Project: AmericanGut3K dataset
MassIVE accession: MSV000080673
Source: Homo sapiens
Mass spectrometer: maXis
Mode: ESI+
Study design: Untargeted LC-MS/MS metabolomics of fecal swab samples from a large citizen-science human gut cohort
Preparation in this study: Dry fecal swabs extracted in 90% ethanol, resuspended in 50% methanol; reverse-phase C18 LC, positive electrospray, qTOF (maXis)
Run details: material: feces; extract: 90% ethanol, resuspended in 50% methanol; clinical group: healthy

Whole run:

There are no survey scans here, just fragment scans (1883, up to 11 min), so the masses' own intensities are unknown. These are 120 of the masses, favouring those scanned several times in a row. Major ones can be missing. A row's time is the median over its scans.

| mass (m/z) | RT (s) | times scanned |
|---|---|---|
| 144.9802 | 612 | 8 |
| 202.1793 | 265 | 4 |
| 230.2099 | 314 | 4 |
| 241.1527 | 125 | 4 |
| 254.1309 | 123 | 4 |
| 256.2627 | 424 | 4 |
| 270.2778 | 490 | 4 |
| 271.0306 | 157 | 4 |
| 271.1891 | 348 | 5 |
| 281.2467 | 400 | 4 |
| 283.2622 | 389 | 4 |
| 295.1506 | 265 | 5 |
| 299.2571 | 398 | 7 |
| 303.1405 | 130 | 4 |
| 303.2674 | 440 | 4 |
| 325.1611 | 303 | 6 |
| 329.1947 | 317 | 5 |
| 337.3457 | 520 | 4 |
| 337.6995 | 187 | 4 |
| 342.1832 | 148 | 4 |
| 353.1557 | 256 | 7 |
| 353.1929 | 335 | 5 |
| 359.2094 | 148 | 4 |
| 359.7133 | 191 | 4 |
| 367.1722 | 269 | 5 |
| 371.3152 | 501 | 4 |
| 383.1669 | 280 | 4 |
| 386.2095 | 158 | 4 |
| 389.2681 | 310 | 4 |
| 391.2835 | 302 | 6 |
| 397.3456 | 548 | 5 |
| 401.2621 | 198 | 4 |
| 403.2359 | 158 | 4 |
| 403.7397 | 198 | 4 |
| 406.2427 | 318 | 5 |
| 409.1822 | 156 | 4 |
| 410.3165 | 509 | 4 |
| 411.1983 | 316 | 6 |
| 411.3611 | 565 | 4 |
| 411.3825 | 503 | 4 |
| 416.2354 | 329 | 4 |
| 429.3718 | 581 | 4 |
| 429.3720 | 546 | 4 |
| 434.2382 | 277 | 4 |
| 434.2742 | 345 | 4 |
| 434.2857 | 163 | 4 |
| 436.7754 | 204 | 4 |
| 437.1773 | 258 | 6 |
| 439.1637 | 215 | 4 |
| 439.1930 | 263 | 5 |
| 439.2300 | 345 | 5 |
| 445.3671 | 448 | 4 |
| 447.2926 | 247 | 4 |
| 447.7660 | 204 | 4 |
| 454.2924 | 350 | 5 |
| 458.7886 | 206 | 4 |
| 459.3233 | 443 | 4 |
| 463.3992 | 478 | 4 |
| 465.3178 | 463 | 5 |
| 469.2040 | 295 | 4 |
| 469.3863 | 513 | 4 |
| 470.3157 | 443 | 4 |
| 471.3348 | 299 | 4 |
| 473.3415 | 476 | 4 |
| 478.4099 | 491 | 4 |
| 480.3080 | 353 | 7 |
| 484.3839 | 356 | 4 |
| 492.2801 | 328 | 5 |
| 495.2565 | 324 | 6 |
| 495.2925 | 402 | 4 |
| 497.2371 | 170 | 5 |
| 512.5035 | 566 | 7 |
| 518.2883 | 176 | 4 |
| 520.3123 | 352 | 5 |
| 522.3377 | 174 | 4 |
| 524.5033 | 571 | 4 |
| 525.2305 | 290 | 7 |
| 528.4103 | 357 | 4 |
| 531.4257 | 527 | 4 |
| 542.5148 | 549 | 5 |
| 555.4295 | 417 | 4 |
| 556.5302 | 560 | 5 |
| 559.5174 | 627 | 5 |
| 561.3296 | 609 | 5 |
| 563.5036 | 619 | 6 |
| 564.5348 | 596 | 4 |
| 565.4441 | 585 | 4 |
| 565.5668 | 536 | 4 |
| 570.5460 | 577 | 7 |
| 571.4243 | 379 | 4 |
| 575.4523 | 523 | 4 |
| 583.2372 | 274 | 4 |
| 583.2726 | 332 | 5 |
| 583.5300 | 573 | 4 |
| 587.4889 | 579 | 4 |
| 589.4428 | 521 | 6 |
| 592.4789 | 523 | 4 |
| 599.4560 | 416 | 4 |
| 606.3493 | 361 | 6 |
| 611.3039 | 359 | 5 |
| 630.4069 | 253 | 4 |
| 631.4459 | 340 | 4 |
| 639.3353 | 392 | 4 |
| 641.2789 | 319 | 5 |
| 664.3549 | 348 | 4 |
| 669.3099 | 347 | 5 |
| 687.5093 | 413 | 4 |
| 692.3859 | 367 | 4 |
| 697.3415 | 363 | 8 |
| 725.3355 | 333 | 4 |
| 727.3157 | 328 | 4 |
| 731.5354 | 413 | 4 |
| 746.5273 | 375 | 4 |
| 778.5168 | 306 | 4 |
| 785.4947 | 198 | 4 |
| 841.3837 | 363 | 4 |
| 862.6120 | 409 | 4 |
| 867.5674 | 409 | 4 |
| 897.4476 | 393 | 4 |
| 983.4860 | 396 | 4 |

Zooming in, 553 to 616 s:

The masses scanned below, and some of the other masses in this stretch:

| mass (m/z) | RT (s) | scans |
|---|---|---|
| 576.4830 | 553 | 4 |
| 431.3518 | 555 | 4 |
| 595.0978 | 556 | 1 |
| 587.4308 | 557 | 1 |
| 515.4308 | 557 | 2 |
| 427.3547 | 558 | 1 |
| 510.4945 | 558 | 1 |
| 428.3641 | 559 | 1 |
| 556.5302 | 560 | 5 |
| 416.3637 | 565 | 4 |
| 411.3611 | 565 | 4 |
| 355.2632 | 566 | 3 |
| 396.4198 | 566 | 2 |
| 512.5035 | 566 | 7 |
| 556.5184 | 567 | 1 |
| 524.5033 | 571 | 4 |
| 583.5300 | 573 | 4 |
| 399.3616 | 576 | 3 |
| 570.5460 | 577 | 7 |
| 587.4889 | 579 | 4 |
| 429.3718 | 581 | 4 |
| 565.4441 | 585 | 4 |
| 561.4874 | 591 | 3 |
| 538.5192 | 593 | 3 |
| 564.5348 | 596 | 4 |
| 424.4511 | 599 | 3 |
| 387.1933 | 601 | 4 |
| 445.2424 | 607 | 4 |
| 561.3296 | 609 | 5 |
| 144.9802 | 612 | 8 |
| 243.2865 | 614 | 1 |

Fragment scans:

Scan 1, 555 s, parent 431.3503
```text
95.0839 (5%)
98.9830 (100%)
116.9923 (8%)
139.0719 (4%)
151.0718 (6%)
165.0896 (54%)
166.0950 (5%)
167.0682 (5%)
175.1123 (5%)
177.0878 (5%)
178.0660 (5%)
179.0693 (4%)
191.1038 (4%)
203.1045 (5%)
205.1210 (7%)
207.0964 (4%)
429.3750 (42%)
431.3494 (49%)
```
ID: Tentative composition C28H47O3+. A better scan would help confirm this. Some main peaks are unassigned, so the spectrum may be mixed.

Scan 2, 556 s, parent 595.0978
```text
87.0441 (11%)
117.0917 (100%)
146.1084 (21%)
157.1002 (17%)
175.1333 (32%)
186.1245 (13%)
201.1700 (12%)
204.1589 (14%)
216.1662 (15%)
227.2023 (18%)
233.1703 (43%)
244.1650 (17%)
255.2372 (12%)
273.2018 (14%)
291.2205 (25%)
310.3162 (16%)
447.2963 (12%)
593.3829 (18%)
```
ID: Small ions: 157.1002 C12H13+, 87.0441 C4H7O2+.

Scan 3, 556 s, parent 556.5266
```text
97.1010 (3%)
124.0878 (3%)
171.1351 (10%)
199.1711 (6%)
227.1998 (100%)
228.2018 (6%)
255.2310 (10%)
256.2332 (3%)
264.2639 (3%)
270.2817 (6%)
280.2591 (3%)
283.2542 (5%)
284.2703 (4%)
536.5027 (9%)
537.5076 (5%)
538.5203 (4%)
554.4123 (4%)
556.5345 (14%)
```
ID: The ion is C34H70NO4+. A better scan would help confirm this.
Peaks: m/z 227.1998 C14H27O2+; m/z 255.2310 C16H31O2+

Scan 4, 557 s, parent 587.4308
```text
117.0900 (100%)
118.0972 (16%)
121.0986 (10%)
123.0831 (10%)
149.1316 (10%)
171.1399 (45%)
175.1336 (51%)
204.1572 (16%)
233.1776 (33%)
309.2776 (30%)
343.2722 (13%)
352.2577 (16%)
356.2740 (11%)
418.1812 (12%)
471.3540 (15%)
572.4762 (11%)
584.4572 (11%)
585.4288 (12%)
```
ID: Tentative composition C36H59O6+. A better scan would help confirm this.

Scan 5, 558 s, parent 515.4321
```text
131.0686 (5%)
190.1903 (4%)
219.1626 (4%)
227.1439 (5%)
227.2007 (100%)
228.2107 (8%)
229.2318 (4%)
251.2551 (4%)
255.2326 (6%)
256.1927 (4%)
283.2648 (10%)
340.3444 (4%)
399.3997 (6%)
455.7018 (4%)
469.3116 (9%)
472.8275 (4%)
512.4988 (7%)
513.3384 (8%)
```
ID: The ion is C30H59O6+. A better scan would help confirm this.

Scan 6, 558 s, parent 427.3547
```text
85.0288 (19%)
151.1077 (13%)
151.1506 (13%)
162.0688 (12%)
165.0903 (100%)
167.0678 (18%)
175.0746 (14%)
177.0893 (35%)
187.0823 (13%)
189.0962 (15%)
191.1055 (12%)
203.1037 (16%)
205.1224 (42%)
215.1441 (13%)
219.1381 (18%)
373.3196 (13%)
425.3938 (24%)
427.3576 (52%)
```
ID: Precursor loses 3 H2O to 373.3196. Small ions: 85.0288 C4H5O2+.

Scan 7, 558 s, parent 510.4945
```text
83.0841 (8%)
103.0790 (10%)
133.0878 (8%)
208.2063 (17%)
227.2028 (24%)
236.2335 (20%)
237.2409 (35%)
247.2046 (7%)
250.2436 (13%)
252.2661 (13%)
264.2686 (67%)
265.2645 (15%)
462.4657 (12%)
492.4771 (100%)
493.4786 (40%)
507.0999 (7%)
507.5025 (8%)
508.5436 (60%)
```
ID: Small ions: 83.0841 C6H11+.

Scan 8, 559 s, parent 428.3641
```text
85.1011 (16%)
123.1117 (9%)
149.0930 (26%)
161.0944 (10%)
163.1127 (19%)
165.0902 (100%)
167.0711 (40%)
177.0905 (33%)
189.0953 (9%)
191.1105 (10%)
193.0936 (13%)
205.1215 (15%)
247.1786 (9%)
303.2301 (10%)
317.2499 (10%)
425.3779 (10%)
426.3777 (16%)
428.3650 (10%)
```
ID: Small ions: 85.1011 C6H13+.

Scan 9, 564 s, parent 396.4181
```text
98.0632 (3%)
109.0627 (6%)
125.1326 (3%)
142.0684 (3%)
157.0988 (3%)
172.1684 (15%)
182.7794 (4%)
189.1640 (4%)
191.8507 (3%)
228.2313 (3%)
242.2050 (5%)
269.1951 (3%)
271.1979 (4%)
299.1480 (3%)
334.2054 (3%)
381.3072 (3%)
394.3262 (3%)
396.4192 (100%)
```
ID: Tentative composition C26H54NO+. A better scan would help confirm this.

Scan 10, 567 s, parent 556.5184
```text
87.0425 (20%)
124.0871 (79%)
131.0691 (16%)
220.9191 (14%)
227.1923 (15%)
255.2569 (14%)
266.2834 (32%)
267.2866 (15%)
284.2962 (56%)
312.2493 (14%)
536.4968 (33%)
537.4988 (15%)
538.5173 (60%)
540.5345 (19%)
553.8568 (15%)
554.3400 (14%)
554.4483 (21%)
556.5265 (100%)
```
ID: Small ions: 87.0425 C4H7O2+.

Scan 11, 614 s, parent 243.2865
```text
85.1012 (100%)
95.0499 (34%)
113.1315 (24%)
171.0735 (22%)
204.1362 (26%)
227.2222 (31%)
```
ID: No confident match or formula.

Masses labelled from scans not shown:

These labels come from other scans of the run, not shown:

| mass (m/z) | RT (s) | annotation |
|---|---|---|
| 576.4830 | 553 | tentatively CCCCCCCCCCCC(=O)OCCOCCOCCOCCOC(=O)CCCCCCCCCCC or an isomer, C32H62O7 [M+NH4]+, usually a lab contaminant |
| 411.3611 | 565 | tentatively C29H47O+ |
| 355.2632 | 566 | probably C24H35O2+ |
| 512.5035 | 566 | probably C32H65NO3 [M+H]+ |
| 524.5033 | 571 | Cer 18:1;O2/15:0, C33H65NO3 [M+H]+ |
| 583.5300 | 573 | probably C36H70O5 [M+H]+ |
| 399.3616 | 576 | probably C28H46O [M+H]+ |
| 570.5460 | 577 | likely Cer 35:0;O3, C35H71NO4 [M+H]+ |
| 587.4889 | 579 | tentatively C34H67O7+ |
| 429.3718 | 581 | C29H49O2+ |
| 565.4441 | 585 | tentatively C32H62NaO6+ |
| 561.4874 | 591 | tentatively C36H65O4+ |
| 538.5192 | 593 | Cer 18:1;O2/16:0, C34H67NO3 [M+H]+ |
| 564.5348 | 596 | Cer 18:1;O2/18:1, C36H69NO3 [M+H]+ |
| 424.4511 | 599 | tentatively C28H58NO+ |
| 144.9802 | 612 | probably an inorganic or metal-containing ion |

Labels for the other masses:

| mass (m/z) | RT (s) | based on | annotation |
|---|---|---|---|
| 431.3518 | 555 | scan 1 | tentatively C28H47O3+ (the spectrum may be mixed) |
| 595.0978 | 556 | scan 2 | unknown |
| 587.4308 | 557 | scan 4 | tentatively C36H59O6+ |
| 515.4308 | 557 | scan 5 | probably C30H59O6+ |
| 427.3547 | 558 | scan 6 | unknown |
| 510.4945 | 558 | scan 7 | unknown |
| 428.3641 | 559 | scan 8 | unknown |
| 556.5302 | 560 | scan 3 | probably C34H70NO4+ |
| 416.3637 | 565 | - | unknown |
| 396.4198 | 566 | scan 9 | tentatively C26H54NO+ |
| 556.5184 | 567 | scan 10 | unknown |
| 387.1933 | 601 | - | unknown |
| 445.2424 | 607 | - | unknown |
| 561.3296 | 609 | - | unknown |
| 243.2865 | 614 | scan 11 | unknown |